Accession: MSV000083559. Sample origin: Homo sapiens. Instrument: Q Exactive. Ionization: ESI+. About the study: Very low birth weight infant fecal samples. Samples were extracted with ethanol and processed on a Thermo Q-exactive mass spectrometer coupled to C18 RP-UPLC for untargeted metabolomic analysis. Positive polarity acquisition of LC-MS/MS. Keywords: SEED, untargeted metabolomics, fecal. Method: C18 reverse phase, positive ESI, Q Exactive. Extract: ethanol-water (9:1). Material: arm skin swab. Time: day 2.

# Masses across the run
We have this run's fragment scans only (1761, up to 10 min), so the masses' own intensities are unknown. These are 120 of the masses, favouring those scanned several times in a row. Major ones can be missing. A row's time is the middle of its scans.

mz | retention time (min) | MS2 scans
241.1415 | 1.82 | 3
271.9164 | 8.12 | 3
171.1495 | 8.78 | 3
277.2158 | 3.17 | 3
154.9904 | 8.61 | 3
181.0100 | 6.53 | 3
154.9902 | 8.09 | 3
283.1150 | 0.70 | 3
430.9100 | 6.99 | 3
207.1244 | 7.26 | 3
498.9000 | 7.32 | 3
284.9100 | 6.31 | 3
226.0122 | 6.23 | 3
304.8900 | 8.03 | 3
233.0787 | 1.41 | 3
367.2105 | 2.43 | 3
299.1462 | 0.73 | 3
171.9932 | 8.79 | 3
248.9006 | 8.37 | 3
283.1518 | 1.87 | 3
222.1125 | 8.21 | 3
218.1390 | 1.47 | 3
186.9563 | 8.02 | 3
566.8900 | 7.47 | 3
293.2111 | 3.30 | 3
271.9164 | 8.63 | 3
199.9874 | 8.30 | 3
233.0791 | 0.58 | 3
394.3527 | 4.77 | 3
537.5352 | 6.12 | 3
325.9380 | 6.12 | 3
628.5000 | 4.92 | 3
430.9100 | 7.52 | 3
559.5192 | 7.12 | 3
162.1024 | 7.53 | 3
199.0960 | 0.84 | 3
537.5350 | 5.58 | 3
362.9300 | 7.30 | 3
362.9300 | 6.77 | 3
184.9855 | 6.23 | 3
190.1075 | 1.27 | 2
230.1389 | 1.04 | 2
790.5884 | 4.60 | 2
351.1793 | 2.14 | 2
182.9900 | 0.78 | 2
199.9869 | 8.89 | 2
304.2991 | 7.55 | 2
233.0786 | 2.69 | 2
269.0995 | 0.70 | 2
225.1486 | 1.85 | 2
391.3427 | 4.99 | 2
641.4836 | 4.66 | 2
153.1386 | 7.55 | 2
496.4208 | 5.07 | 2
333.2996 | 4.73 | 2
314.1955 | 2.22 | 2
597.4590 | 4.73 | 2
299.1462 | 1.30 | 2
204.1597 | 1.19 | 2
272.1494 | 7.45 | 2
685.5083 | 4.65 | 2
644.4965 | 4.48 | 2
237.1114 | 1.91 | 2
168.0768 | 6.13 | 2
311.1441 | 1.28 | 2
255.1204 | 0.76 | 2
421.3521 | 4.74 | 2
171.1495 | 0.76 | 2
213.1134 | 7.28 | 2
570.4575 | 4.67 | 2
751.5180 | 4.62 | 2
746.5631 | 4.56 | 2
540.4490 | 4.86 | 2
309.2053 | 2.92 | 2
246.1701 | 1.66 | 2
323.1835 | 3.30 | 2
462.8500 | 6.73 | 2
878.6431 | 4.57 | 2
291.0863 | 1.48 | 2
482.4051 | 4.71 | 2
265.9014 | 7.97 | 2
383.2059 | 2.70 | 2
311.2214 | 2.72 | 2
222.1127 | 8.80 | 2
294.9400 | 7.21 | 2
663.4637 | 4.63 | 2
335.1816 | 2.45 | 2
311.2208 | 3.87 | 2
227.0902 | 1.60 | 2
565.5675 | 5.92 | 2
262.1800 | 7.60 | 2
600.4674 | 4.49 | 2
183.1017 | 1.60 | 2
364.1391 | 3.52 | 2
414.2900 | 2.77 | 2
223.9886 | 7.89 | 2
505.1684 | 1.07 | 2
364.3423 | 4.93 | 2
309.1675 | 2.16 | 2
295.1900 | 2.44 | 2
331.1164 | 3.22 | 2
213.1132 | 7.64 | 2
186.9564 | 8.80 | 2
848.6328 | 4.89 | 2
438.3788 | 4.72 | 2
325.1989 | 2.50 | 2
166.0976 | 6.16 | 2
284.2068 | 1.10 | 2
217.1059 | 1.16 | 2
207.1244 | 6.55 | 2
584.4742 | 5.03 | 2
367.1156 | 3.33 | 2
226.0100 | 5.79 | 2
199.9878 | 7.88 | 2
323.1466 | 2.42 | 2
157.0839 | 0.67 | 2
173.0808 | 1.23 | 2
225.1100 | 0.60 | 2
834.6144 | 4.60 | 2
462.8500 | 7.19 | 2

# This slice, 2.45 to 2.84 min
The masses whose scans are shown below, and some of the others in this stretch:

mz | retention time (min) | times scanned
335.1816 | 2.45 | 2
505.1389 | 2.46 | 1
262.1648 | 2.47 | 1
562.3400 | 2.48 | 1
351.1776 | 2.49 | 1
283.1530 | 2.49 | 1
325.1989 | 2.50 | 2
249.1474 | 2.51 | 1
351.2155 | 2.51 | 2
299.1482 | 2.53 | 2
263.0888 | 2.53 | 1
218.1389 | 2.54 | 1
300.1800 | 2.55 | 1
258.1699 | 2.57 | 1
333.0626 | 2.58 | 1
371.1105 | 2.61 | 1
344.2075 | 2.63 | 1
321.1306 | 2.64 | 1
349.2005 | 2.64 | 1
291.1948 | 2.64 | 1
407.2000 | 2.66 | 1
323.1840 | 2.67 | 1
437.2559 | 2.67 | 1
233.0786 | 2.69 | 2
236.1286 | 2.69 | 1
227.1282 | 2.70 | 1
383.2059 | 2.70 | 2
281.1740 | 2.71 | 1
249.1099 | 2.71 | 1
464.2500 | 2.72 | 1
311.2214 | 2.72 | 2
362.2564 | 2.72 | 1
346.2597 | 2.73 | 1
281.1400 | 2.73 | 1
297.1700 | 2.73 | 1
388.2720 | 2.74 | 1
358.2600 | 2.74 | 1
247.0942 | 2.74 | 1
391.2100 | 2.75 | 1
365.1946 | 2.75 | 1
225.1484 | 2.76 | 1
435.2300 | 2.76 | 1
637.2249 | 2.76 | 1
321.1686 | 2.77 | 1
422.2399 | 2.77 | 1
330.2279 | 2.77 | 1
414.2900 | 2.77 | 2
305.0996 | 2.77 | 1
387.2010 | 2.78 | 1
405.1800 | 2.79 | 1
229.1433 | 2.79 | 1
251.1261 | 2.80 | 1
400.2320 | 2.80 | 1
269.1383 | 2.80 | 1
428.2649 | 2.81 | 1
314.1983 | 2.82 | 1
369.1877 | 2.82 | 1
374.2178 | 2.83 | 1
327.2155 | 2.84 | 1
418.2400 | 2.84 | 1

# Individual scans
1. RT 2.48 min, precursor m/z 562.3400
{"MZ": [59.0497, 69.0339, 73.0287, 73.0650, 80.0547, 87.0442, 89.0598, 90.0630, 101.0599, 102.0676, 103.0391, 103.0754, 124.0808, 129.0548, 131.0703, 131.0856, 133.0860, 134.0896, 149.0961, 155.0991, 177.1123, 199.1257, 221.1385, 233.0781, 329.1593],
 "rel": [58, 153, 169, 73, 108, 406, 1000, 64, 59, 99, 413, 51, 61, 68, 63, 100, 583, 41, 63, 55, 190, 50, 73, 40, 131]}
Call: C24H52NO13+; most likely C24H48O13 as [M+NH4]+. No structure assigned. Class: Carboxylic acids and derivatives.
Chance of each structure for C24H48O13 [M+NH4]+:
  CCOC(=O)COCCOCCOCCOCCOCCOCCOCCOCCOCCOCCO (in silico): 19%
  COC(=O)CCOCCOCCOCCOCCOCCOCCOCCOCCOCCOCCO: 3%
  not listed: 78%
Peak formulas, by exact mass:
  m/z 59.0497 C3H7O+
  m/z 69.0339 C4H5O+
  m/z 73.0287 C3H5O2+
  m/z 73.0650 C4H9O+
  m/z 87.0442 C4H7O2+
  m/z 89.0598 C4H9O2+
  m/z 101.0599 C5H9O2+
  m/z 103.0391 C4H7O3+
  m/z 103.0754 C5H11O2+
  m/z 129.0548 C6H9O3+
  m/z 131.0703 C6H11O3+
  m/z 131.0856 C10H11+
  m/z 133.0860 C6H13O3+
  m/z 149.0961 C10H13O+
  m/z 177.1123 C8H17O4+
  m/z 221.1385 C10H21O5+

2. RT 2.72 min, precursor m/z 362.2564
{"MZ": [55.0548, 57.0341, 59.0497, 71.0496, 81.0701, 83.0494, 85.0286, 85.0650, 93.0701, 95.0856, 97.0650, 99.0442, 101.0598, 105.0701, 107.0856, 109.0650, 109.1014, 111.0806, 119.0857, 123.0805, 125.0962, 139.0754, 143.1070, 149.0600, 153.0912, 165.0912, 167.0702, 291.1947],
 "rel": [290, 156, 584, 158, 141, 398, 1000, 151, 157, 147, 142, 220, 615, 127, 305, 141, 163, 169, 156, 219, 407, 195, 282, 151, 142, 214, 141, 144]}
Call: C18H36NO6+; most likely C18H32O6 as [M+NH4]+. No structure assigned.
Peak formulas, by exact mass:
  m/z 55.0548 C4H7+
  m/z 57.0341 C3H5O+
  m/z 59.0497 C3H7O+
  m/z 71.0496 C4H7O+
  m/z 81.0701 C6H9+
  m/z 83.0494 C5H7O+
  m/z 85.0286 C4H5O2+
  m/z 85.0650 C5H9O+
  m/z 93.0701 C7H9+
  m/z 95.0856 C7H11+
  m/z 97.0650 C6H9O+
  m/z 99.0442 C5H7O2+
  m/z 101.0598 C5H9O2+
  m/z 105.0701 C8H9+
  m/z 107.0856 C8H11+
  m/z 109.0650 C7H9O+
  m/z 109.1014 C8H13+
  m/z 111.0806 C7H11O+
  m/z 119.0857 C9H11+
  m/z 123.0805 C8H11O+
  m/z 125.0962 C8H13O+
  m/z 139.0754 C8H11O2+
  m/z 143.1070 C8H15O2+
  m/z 149.0600 C9H9O2+
  m/z 153.0912 C9H13O2+
  m/z 165.0912 C10H13O2+
  m/z 167.0702 C9H11O3+
  m/z 291.1947 C18H27O3+

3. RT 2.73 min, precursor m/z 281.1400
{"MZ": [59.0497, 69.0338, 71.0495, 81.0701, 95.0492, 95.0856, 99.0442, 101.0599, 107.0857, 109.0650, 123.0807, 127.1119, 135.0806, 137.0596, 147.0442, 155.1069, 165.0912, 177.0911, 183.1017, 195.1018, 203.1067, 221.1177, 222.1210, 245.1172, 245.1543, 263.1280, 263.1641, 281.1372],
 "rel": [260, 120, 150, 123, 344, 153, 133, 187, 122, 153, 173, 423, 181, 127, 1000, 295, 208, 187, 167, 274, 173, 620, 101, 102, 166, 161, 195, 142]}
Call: C15H21O5+; most likely C15H20O5 as [M+H]+. No structure assigned.
Chance of each structure for C15H20O5 [M+H]+:
  Phaseic acid, CC(C=CC1(O)C2(C)COC1(C)CC(=O)C2)=CC(=O)O: 31%
  not listed: 69%
Peak formulas, by exact mass:
  m/z 59.0497 C3H7O+
  m/z 69.0338 C4H5O+
  m/z 71.0495 C4H7O+
  m/z 81.0701 C6H9+
  m/z 95.0492 C6H7O+ (C9H14O4 lost)
  m/z 95.0856 C7H11+ (C8H10O5 lost)
  m/z 99.0442 C5H7O2+ (C10H14O3 lost)
  m/z 101.0599 C5H9O2+ (C10H12O3 lost)
  m/z 107.0857 C8H11+ (C7H10O5 lost)
  m/z 109.0650 C7H9O+ (C8H12O4 lost)
  m/z 123.0807 C8H11O+ (C7H10O4 lost)
  m/z 127.1119 C8H15O+ (C7H6O4 lost)
  m/z 135.0806 C9H11O+ (C6H10O4 lost)
  m/z 137.0596 C8H9O2+ (C7H12O3 lost)
  m/z 147.0442 C9H7O2+ (C6H14O3 lost)
  m/z 155.1069 C9H15O2+ (C6H6O3 lost)
  m/z 165.0912 C10H13O2+ (C5H8O3 lost)
  m/z 177.0911 C11H13O2+ (C4H8O3 lost)
  m/z 183.1017 C10H15O3+ (C5H6O2 lost)
  m/z 195.1018 C11H15O3+ (C4H6O2 lost)
  m/z 203.1067 C13H15O2+ (C2H6O3 lost)
  m/z 221.1177 C13H17O3+ (C2H4O2 lost)
  m/z 245.1172 C15H17O3+ (2 H2O lost)
  m/z 263.1280 C15H19O4+ (H2O lost)
  m/z 281.1372 precursor

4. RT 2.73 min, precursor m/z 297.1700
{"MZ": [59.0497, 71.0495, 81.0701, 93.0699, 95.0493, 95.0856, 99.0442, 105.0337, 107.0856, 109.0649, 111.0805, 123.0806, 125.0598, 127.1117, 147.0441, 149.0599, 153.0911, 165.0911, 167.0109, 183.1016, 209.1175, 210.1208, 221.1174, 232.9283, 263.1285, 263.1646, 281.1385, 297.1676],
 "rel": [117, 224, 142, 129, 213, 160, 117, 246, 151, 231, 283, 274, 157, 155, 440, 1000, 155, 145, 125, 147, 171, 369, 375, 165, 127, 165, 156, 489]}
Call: Ion formula probably C16H25O5+. This ion alone may not settle the call.
Peak formulas, by exact mass:
  m/z 59.0497 C3H7O+
  m/z 71.0495 C4H7O+
  m/z 81.0701 C6H9+
  m/z 93.0699 C7H9+
  m/z 95.0493 C6H7O+
  m/z 95.0856 C7H11+
  m/z 99.0442 C5H7O2+ (C11H18O3 lost)
  m/z 105.0337 C7H5O+ (C9H20O4 lost)
  m/z 107.0856 C8H11+ (C8H14O5 lost)
  m/z 109.0649 C7H9O+ (C9H16O4 lost)
  m/z 111.0805 C7H11O+ (C9H14O4 lost)
  m/z 123.0806 C8H11O+ (C8H14O4 lost)
  m/z 125.0598 C7H9O2+ (C9H16O3 lost)
  m/z 127.1117 C8H15O+ (C8H10O4 lost)
  m/z 147.0441 C9H7O2+
  m/z 149.0599 C9H9O2+ (C7H16O3 lost)
  m/z 153.0911 C9H13O2+ (C7H12O3 lost)
  m/z 165.0911 C10H13O2+ (C6H12O3 lost)
  m/z 183.1016 C10H15O3+ (C6H10O2 lost)
  m/z 209.1175 C12H17O3+ (C4H8O2 lost)
  m/z 221.1174 C13H17O3+ (C3H8O2 lost)
  m/z 263.1285 C15H19O4+
  m/z 281.1385 C15H21O5+ (CH4 lost)
  m/z 297.1676 precursor

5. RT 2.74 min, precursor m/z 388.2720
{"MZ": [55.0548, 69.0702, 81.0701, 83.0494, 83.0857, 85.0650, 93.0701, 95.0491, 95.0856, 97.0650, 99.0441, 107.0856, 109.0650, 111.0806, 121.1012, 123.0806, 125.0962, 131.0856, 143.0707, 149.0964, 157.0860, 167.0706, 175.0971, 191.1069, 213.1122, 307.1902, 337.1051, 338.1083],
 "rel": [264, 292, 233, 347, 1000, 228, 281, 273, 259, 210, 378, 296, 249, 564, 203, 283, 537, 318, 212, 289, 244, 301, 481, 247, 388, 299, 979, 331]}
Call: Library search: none. Formula: undetermined. By mass alone: 143.0707 C7H11O3+, 131.0856 C10H11+, 121.1012 C9H13+, 107.0856 C8H11+, 95.0856 C7H11+, 93.0701 C7H9+, 83.0857 C6H11+, 81.0701 C6H9+, 69.0702 C5H9+, 55.0548 C4H7+.

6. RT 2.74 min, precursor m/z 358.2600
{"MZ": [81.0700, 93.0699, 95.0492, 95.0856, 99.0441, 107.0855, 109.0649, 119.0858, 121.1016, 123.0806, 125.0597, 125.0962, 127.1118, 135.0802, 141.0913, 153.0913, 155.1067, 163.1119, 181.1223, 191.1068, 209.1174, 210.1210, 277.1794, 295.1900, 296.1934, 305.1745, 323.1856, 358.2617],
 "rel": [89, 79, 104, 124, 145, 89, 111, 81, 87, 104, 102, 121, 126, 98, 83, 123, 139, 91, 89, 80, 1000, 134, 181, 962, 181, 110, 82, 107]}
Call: C19H36NO5+; most likely C19H32O5 as [M+NH4]+. No structure assigned. This scan alone may not settle the call.
Peak formulas, by exact mass:
  m/z 81.0700 C6H9+
  m/z 93.0699 C7H9+
  m/z 95.0492 C6H7O+
  m/z 95.0856 C7H11+
  m/z 99.0441 C5H7O2+
  m/z 107.0855 C8H11+
  m/z 109.0649 C7H9O+
  m/z 119.0858 C9H11+
  m/z 121.1016 C9H13+
  m/z 123.0806 C8H11O+
  m/z 125.0597 C7H9O2+
  m/z 125.0962 C8H13O+
  m/z 127.1118 C8H15O+
  m/z 135.0802 C9H11O+
  m/z 141.0913 C8H13O2+
  m/z 153.0913 C9H13O2+
  m/z 155.1067 C9H15O2+
  m/z 163.1119 C11H15O+
  m/z 181.1223 C11H17O2+ (C8H19NO3 lost)
  m/z 191.1068 C12H15O2+
  m/z 277.1794 C17H25O3+
  m/z 295.1900 C17H27O4+
  m/z 358.2617 precursor

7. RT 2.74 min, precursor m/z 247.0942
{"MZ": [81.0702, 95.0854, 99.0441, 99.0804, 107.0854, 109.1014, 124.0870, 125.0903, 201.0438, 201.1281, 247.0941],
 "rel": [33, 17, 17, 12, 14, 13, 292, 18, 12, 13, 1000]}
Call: Ion formula probably C12H16NaO4+.

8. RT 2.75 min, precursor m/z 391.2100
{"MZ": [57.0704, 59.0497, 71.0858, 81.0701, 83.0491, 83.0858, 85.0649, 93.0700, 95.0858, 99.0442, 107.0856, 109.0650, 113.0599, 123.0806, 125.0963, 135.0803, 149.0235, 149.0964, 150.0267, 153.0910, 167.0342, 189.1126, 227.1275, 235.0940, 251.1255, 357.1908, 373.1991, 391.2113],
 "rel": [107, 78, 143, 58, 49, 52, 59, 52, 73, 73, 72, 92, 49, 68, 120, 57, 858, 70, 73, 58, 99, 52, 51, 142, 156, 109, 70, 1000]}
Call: C20H32NaO6+; most likely C20H32O6 as [M+Na]+. No structure assigned.
Peak formulas, by exact mass:
  m/z 57.0704 C4H9+
  m/z 59.0497 C3H7O+
  m/z 71.0858 C5H11+
  m/z 81.0701 C6H9+
  m/z 83.0491 C5H7O+
  m/z 83.0858 C6H11+
  m/z 85.0649 C5H9O+
  m/z 93.0700 C7H9+
  m/z 95.0858 C7H11+
  m/z 99.0442 C5H7O2+
  m/z 107.0856 C8H11+
  m/z 109.0650 C7H9O+
  m/z 113.0599 C6H9O2+
  m/z 123.0806 C8H11O+
  m/z 125.0963 C8H13O+
  m/z 135.0803 C9H11O+
  m/z 149.0235 C8H5O3+
  m/z 149.0964 C10H13O+
  m/z 153.0910 C9H13O2+
  m/z 167.0342 C8H7O4+
  m/z 189.1126 C9H17O4+
  m/z 227.1275 C12H19O4+ (C8H13NaO2 lost)
  m/z 235.0940 C11H16NaO4+ (C9H16O2 lost)
  m/z 251.1255 C12H20NaO4+ (C8H12O2 lost)
  m/z 373.1991 C20H30NaO5+ (H2O lost)
  m/z 391.2113 precursor

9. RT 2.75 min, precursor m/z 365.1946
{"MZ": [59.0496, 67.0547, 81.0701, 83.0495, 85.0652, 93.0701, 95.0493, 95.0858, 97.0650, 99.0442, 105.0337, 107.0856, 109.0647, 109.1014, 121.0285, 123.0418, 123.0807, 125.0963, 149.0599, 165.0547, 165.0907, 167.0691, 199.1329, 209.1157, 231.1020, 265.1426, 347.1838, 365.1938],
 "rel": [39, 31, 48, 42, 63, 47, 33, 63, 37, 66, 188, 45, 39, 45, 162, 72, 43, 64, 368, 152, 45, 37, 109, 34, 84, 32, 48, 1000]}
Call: Ion formula probably C20H29O6+. This scan alone may not settle the call.
Peak formulas, by exact mass:
  m/z 59.0496 C3H7O+
  m/z 67.0547 C5H7+
  m/z 81.0701 C6H9+
  m/z 83.0495 C5H7O+
  m/z 85.0652 C5H9O+
  m/z 93.0701 C7H9+
  m/z 95.0493 C6H7O+
  m/z 95.0858 C7H11+
  m/z 97.0650 C6H9O+
  m/z 99.0442 C5H7O2+
  m/z 105.0337 C7H5O+
  m/z 107.0856 C8H11+
  m/z 109.0647 C7H9O+
  m/z 109.1014 C8H13+
  m/z 121.0285 C7H5O2+
  m/z 123.0807 C8H11O+
  m/z 125.0963 C8H13O+
  m/z 149.0599 C9H9O2+
  m/z 165.0547 C9H9O3+
  m/z 165.0907 C10H13O2+
  m/z 199.1329 C11H19O3+ (C9H10O3 lost)
  m/z 231.1020 C14H15O3+ (C6H14O3 lost)
  m/z 265.1426 C15H21O4+ (C5H8O2 lost)
  m/z 347.1838 C20H27O5+ (H2O lost)
  m/z 365.1938 precursor

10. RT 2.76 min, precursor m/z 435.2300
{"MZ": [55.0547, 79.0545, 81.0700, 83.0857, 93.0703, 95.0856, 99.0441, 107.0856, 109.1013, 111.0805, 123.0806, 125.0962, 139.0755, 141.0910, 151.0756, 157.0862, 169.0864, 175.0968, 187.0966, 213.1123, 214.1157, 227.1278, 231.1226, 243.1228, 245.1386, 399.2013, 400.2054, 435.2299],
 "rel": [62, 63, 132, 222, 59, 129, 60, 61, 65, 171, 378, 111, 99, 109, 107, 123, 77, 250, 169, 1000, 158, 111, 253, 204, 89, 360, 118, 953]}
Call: Ion formula probably C26H36KO3+. This ion alone may not settle the call.

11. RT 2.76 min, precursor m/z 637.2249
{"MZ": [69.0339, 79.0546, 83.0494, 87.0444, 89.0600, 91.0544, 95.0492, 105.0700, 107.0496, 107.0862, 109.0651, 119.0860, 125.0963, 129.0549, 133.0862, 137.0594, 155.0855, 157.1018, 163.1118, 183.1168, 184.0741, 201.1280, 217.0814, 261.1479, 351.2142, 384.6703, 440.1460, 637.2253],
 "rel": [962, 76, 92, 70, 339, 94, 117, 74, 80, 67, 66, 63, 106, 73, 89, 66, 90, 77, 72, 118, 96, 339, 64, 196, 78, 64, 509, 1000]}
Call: C32H38NaO12+; most likely C32H38O12 as [M+Na]+. No structure assigned. This scan alone may not settle the call.
Chance of each structure for C32H38O12 [M+Na]+:
  buddlenol C, COc1cc(C(O)C(CO)Oc2c(OC)cc(C3OCC4C(c5cc(OC)c(O)c(OC)c5)OCC34)cc2OC)ccc1O: 13%
  not listed: 87%
Peak formulas, by exact mass:
  m/z 69.0339 C4H5O+
  m/z 79.0546 C6H7+
  m/z 83.0494 C5H7O+
  m/z 87.0444 C4H7O2+
  m/z 89.0600 C4H9O2+
  m/z 91.0544 C7H7+
  m/z 95.0492 C6H7O+
  m/z 105.0700 C8H9+
  m/z 107.0496 C7H7O+
  m/z 107.0862 C8H11+
  m/z 109.0651 C7H9O+
  m/z 119.0860 C9H11+
  m/z 125.0963 C8H13O+
  m/z 129.0549 C6H9O3+
  m/z 133.0862 C6H13O3+
  m/z 137.0594 C8H9O2+
  m/z 155.0855 C12H11+
  m/z 157.1018 C12H13+
  m/z 163.1118 C11H15O+
  m/z 183.1168 C14H15+
  m/z 201.1280 C14H17O+
  m/z 637.2253 precursor

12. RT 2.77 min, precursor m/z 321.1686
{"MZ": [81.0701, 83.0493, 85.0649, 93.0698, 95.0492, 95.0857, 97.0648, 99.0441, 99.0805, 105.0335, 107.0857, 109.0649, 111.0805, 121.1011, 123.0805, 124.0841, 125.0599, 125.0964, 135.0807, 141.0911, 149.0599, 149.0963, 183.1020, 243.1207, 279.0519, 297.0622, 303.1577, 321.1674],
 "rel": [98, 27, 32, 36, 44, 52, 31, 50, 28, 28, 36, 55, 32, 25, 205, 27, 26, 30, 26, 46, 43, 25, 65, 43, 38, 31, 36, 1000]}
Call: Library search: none. Ranked ion formulas (unconfirmed): C18H25O5+ 0.76. The first would be C18H24O5 as [M+H]+. Assuming C18H25O5+: fragment formulas: 303.1577 C18H23O4+, 183.1020 C10H15O3+, 149.0963 C10H13O+, 149.0599 C9H9O2+, 141.0911 C8H13O2+, 135.0807 C9H11O+, 125.0964 C8H13O+, 125.0599 C7H9O2+, 123.0805 C8H11O+, 121.1011 C9H13+, 111.0805 C7H11O+, 109.0649 C7H9O+, 107.0857 C8H11+, 105.0335 C7H5O+, 99.0805 C6H11O+, 99.0441 C5H7O2+, 97.0648 C6H9O+, 95.0857 C7H11+, 95.0492 C6H7O+, 93.0698 C7H9+, 85.0649 C5H9O+, 83.0493 C5H7O+, 81.0701 C6H9+. Precursor loses H2O to 303.1577, C6H6 to 243.1207.

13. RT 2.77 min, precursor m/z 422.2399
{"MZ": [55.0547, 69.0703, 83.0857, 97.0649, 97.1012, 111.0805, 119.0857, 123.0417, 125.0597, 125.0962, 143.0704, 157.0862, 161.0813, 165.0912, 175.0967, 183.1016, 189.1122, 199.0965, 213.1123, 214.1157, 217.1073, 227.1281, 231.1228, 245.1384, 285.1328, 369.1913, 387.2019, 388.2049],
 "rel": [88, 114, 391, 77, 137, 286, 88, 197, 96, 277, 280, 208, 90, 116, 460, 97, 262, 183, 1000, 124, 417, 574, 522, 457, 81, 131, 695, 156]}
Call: Ion formula probably C19H36NO9+.
Peak formulas, by exact mass:
  m/z 55.0547 C4H7+
  m/z 69.0703 C5H9+
  m/z 83.0857 C6H11+
  m/z 97.0649 C6H9O+
  m/z 97.1012 C7H13+
  m/z 111.0805 C7H11O+
  m/z 119.0857 C9H11+
  m/z 125.0597 C7H9O2+
  m/z 125.0962 C8H13O+
  m/z 143.0704 C7H11O3+
  m/z 157.0862 C8H13O3+
  m/z 161.0813 C7H13O4+
  m/z 165.0912 C10H13O2+
  m/z 175.0967 C8H15O4+
  m/z 183.1016 C10H15O3+
  m/z 189.1122 C9H17O4+
  m/z 199.0965 C10H15O4+
  m/z 213.1123 C11H17O4+
  m/z 217.1073 C10H17O5+
  m/z 227.1281 C12H19O4+ (C7H17NO5 lost)
  m/z 231.1228 C11H19O5+ (C8H17NO4 lost)
  m/z 245.1384 C12H21O5+ (C7H15NO4 lost)
  m/z 369.1913 C19H29O7+ (2 H2O + NH3 lost)
  m/z 387.2019 C19H31O8+ (H2O + NH3 lost)

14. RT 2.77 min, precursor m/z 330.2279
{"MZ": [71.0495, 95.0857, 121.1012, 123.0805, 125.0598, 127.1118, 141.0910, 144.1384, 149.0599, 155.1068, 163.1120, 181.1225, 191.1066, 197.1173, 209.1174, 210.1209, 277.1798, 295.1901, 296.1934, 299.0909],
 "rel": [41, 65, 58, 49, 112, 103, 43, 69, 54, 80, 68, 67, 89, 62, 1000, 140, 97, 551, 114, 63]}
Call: C17H32NO5+; most likely C17H28O5 as [M+NH4]+. No structure assigned. Much of the strong signal is not assigned to this ion.

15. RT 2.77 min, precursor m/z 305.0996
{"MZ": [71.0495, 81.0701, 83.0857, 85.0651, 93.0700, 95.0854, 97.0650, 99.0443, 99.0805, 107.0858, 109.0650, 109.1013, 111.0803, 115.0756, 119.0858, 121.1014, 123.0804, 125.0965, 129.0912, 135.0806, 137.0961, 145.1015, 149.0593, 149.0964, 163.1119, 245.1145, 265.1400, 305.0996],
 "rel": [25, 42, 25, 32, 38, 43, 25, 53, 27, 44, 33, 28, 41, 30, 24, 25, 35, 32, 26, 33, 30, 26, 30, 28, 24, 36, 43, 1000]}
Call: C14H18NaO6+; most likely C14H18O6 as [M+Na]+. No structure assigned.
Chance of each structure for C14H18O6 [M+Na]+:
  diethyl 2,5-dioxobicyclo[2.2.2]octane-1,4-dicarboxylate, CCOC(=O)C12CCC(C(=O)OCC)(CC1=O)C(=O)C2: 12%
  not listed: 88%
Peak formulas, by exact mass:
  m/z 71.0495 C4H7O+
  m/z 81.0701 C6H9+
  m/z 83.0857 C6H11+
  m/z 85.0651 C5H9O+
  m/z 93.0700 C7H9+
  m/z 95.0854 C7H11+
  m/z 97.0650 C6H9O+
  m/z 99.0443 C5H7O2+
  m/z 99.0805 C6H11O+
  m/z 107.0858 C8H11+ (C6H7NaO6 lost)
  m/z 109.0650 C7H9O+ (C7H9NaO5 lost)
  m/z 109.1013 C8H13+ (C6H5NaO6 lost)
  m/z 111.0803 C7H11O+ (C7H7NaO5 lost)
  m/z 115.0756 C6H11O2+ (C8H7NaO4 lost)
  m/z 119.0858 C9H11+ (C5H7NaO6 lost)
  m/z 121.1014 C9H13+ (C5H5NaO6 lost)
  m/z 123.0804 C8H11O+ (C6H7NaO5 lost)
  m/z 125.0965 C8H13O+ (C6H5NaO5 lost)
  m/z 129.0912 C7H13O2+ (C7H5NaO4 lost)
  m/z 135.0806 C9H11O+ (C5H7NaO5 lost)
  m/z 137.0961 C9H13O+ (C5H5NaO5 lost)
  m/z 145.1015 C11H13+ (C3H5NaO6 lost)
  m/z 149.0593 C9H9O2+ (C5H9NaO4 lost)
  m/z 149.0964 C10H13O+ (C4H5NaO5 lost)
  m/z 163.1119 C11H15O+ (C3H3NaO5 lost)
  m/z 305.0996 precursor

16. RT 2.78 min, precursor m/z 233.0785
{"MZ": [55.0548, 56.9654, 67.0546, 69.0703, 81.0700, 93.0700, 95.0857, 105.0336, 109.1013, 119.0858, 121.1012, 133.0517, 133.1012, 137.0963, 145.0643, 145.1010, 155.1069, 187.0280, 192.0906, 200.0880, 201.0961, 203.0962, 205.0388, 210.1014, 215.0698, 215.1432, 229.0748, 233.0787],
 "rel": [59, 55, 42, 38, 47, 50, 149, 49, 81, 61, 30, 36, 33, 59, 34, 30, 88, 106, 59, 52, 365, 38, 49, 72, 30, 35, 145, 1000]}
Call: C11H14NaO4+; most likely C11H14O4 as [M+Na]+. No structure assigned.

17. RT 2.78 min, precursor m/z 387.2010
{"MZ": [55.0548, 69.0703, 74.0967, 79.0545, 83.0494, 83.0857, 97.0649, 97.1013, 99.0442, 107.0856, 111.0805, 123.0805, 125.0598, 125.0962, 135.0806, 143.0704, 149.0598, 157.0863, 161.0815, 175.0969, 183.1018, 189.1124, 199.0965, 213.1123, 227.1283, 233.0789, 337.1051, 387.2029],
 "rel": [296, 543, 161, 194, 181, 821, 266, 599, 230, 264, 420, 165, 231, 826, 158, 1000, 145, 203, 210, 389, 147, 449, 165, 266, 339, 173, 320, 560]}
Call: C19H31O8+; most likely C19H30O8 as [M+H]+. No structure assigned.
Peak formulas, by exact mass:
  m/z 55.0548 C4H7+
  m/z 69.0703 C5H9+
  m/z 79.0545 C6H7+
  m/z 83.0494 C5H7O+
  m/z 83.0857 C6H11+
  m/z 97.0649 C6H9O+
  m/z 97.1013 C7H13+
  m/z 99.0442 C5H7O2+
  m/z 107.0856 C8H11+
  m/z 111.0805 C7H11O+
  m/z 123.0805 C8H11O+
  m/z 125.0598 C7H9O2+
  m/z 125.0962 C8H13O+
  m/z 135.0806 C9H11O+
  m/z 143.0704 C7H11O3+
  m/z 149.0598 C9H9O2+
  m/z 157.0863 C8H13O3+
  m/z 161.0815 C7H13O4+
  m/z 175.0969 C8H15O4+
  m/z 183.1018 C10H15O3+
  m/z 189.1124 C9H17O4+ (C10H14O4 lost)
  m/z 199.0965 C10H15O4+ (C9H16O4 lost)
  m/z 213.1123 C11H17O4+ (C8H14O4 lost)
  m/z 227.1283 C12H19O4+ (C7H12O4 lost)
  m/z 387.2029 precursor

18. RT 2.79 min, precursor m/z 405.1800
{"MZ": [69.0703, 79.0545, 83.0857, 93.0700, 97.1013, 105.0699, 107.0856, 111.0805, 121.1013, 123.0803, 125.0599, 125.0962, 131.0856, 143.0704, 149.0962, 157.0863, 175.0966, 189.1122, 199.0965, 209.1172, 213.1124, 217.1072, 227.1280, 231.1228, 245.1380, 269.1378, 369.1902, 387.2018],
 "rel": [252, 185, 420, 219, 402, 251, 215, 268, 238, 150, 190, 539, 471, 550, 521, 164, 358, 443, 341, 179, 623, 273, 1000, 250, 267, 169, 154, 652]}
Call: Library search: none. Formula: undetermined. By mass alone: 157.0863 C8H13O3+, 131.0856 C10H11+, 121.1013 C9H13+, 107.0856 C8H11+, 105.0699 C8H9+, 97.1013 C7H13+, 93.0700 C7H9+, 83.0857 C6H11+, 79.0545 C6H7+, 69.0703 C5H9+.

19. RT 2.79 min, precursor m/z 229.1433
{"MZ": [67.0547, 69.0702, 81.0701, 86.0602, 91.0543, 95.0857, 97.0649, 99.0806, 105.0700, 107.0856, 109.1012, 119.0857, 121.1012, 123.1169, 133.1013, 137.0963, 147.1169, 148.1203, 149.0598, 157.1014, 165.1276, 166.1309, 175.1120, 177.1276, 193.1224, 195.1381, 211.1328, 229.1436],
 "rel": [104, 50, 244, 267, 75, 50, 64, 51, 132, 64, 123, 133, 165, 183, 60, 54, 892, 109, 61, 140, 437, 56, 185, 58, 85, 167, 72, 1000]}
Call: A weak lead: FA 12:2;O2, C12H20O4, [M+H]+.
Peak formulas, by exact mass:
  m/z 67.0547 C5H7+ (C7H14O4 lost)
  m/z 69.0702 C5H9+ (C7H12O4 lost)
  m/z 81.0701 C6H9+ (C6H12O4 lost)
  m/z 91.0543 C7H7+
  m/z 95.0857 C7H11+ (C5H10O4 lost)
  m/z 97.0649 C6H9O+ (C6H12O3 lost)
  m/z 99.0806 C6H11O+ (C6H10O3 lost)
  m/z 105.0700 C8H9+
  m/z 107.0856 C8H11+ (C4H10O4 lost)
  m/z 109.1012 C8H13+ (C4H8O4 lost)
  m/z 119.0857 C9H11+
  m/z 121.1012 C9H13+ (C3H8O4 lost)
  m/z 123.1169 C9H15+ (C3H6O4 lost)
  m/z 133.1013 C10H13+
  m/z 137.0963 C9H13O+ (C3H8O3 lost)
  m/z 147.1169 C11H15+
  m/z 149.0598 C9H9O2+
  m/z 157.1014 C12H13+
  m/z 165.1276 C11H17O+ (CH2O2 + H2O lost)
  m/z 175.1120 C12H15O+ (3 H2O lost)
  m/z 193.1224 C12H17O2+ (2 H2O lost)
  m/z 211.1328 C12H19O3+ (H2O lost)
  m/z 229.1436 precursor

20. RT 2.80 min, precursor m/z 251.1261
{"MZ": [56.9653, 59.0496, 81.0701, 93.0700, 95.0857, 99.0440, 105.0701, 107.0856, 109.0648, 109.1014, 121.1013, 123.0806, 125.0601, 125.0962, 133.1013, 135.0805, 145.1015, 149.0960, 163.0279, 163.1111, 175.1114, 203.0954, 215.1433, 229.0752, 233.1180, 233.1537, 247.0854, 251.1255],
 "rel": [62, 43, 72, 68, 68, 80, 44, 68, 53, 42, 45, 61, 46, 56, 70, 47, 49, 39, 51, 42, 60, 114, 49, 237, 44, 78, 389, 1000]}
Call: Comes out with scan 19, and together they fit one molecule, C12H20O4, as [M+H]+ there and [M+Na]+ here. So this ion is probably C12H20NaO4+.

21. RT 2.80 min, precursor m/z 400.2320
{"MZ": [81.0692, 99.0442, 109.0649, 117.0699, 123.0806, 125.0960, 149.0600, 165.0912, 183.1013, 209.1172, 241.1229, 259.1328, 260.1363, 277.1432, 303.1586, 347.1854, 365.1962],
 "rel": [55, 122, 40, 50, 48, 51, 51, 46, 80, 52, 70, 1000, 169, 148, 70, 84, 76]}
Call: Ion formula probably C20H34NO7+. This scan alone may not settle the call. Much of the strong signal is not assigned to this ion.

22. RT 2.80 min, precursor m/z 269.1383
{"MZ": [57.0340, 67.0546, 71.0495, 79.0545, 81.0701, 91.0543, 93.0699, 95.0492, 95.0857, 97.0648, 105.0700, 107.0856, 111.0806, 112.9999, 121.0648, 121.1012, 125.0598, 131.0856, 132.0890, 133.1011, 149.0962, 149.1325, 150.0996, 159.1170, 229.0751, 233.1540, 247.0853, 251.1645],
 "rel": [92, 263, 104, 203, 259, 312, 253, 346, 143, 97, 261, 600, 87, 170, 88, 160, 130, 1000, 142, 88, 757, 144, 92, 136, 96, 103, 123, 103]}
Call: C14H21O5+; most likely C14H20O5 as [M+H]+. No structure assigned.
Peak formulas, by exact mass:
  m/z 57.0340 C3H5O+
  m/z 67.0546 C5H7+
  m/z 71.0495 C4H7O+ (C10H14O4 lost)
  m/z 79.0545 C6H7+ (C8H14O5 lost)
  m/z 81.0701 C6H9+ (C8H12O5 lost)
  m/z 91.0543 C7H7+ (C7H14O5 lost)
  m/z 93.0699 C7H9+ (C7H12O5 lost)
  m/z 95.0492 C6H7O+ (C8H14O4 lost)
  m/z 95.0857 C7H11+ (C7H10O5 lost)
  m/z 97.0648 C6H9O+ (C8H12O4 lost)
  m/z 105.0700 C8H9+ (C6H12O5 lost)
  m/z 107.0856 C8H11+ (C6H10O5 lost)
  m/z 111.0806 C7H11O+ (C7H10O4 lost)
  m/z 121.0648 C8H9O+ (C6H12O4 lost)
  m/z 121.1012 C9H13+ (C5H8O5 lost)
  m/z 125.0598 C7H9O2+ (C7H12O3 lost)
  m/z 131.0856 C10H11+ (C4H10O5 lost)
  m/z 133.1011 C10H13+ (C4H8O5 lost)
  m/z 149.0962 C10H13O+ (C4H8O4 lost)
  m/z 149.1325 C11H17+ (C3H4O5 lost)
  m/z 159.1170 C12H15+ (C2H6O5 lost)

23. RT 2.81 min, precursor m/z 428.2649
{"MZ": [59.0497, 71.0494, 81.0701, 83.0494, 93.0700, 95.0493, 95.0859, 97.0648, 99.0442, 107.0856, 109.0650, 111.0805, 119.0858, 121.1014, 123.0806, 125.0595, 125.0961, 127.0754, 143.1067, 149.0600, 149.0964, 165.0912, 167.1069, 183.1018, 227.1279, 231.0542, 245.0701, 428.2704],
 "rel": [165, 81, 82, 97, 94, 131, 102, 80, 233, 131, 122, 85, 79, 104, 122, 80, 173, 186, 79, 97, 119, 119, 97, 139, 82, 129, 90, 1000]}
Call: C22H38NO7+; most likely C22H34O7 as [M+NH4]+. No structure assigned. This scan alone may not settle the call.
Peak formulas, by exact mass:
  m/z 59.0497 C3H7O+
  m/z 71.0494 C4H7O+
  m/z 81.0701 C6H9+
  m/z 83.0494 C5H7O+
  m/z 93.0700 C7H9+
  m/z 95.0493 C6H7O+
  m/z 95.0859 C7H11+
  m/z 97.0648 C6H9O+
  m/z 99.0442 C5H7O2+
  m/z 107.0856 C8H11+
  m/z 109.0650 C7H9O+
  m/z 111.0805 C7H11O+
  m/z 119.0858 C9H11+
  m/z 121.1014 C9H13+
  m/z 123.0806 C8H11O+
  m/z 125.0595 C7H9O2+
  m/z 125.0961 C8H13O+
  m/z 127.0754 C7H11O2+
  m/z 143.1067 C8H15O2+
  m/z 149.0600 C9H9O2+
  m/z 149.0964 C10H13O+
  m/z 165.0912 C10H13O2+
  m/z 167.1069 C10H15O2+
  m/z 183.1018 C10H15O3+
  m/z 227.1279 C12H19O4+

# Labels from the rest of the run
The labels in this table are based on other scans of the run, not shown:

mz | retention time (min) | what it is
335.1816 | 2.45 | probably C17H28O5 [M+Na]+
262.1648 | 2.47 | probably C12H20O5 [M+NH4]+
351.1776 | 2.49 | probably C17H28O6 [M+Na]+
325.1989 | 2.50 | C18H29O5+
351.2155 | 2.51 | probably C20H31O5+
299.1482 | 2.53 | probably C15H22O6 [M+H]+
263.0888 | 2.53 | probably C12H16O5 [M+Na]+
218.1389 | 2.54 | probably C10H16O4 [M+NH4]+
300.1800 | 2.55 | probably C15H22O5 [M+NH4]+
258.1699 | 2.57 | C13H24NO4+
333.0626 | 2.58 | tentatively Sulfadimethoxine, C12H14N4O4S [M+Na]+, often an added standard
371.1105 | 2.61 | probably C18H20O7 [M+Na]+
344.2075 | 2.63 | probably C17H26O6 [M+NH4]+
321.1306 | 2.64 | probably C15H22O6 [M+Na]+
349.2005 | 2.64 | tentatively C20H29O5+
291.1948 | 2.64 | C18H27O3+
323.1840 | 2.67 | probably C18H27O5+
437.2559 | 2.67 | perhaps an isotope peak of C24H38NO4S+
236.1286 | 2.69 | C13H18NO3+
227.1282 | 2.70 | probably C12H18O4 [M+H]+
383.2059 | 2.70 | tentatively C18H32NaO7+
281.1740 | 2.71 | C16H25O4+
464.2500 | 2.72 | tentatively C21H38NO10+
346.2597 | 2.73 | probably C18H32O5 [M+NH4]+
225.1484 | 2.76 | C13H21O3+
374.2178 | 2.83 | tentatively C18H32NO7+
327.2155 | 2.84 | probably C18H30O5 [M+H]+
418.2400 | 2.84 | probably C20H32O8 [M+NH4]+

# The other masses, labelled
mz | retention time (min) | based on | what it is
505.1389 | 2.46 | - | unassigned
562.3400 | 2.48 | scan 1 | probably C24H48O13 [M+NH4]+
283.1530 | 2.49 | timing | probably [M+H]+ of the molecule that gives 300.1800 (C15H22O5)
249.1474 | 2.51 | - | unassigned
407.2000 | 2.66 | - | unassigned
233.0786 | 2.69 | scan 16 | probably C11H14O4 [M+Na]+
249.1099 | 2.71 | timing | probably [M+Na]+ of the molecule that gives 227.1282 (C12H18O4)
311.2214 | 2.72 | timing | probably [M+H-H2O]+ of the molecule that gives 346.2597 (C18H32O5)
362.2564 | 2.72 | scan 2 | probably C18H32O6 [M+NH4]+
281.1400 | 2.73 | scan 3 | probably C15H20O5 [M+H]+
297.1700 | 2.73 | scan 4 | tentatively C16H25O5+
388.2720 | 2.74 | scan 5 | unassigned
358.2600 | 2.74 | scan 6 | probably C19H32O5 [M+NH4]+
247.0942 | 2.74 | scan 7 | tentatively C12H16NaO4+
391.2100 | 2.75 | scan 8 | probably C20H32O6 [M+Na]+
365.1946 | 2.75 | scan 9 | tentatively C20H29O6+
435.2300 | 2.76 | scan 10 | tentatively C26H36KO3+
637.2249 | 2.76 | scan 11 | probably C32H38O12 [M+Na]+
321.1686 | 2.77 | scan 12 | unassigned
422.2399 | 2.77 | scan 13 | tentatively C19H36NO9+
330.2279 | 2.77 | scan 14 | probably C17H28O5 [M+NH4]+ (the spectrum may be mixed)
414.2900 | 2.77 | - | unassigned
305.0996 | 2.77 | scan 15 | probably C14H18O6 [M+Na]+
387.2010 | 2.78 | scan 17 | probably C19H30O8 [M+H]+
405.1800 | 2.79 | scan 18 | unassigned
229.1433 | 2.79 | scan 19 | tentatively FA 12:2;O2, C12H20O4 [M+H]+
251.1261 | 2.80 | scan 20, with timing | probably [M+Na]+ of the molecule that gives 229.1433 (tentatively FA 12:2;O2)
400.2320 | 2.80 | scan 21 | tentatively C20H34NO7+ (the spectrum may be mixed)
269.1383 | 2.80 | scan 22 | probably C14H20O5 [M+H]+
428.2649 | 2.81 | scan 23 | probably C22H34O7 [M+NH4]+
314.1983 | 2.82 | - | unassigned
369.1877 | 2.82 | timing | probably [M+H-H2O]+ of the molecule that gives 387.2010 (C19H30O8)

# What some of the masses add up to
- At 2.55 min, 2 masses probably come from one molecule, C15H22O5: 300.1800 [M+NH4]+ and 283.1530 [M+H]+.
- At 2.70 min, 2 masses probably come from one molecule, C12H18O4: 227.1282 [M+H]+ and 249.1099 [M+Na]+.
- At 2.73 min, 2 masses probably come from one molecule, C18H32O5: 346.2597 [M+NH4]+ and 311.2214 [M+H-H2O]+.
- At 2.78 min, 2 masses probably come from one molecule, C19H30O8: 387.2010 [M+H]+ and 369.1877 [M+H-H2O]+.
- At 2.79 min, 2 masses probably come from one molecule, tentatively FA 12:2;O2 (C12H20O4): 229.1433 [M+H]+ and 251.1261 [M+Na]+.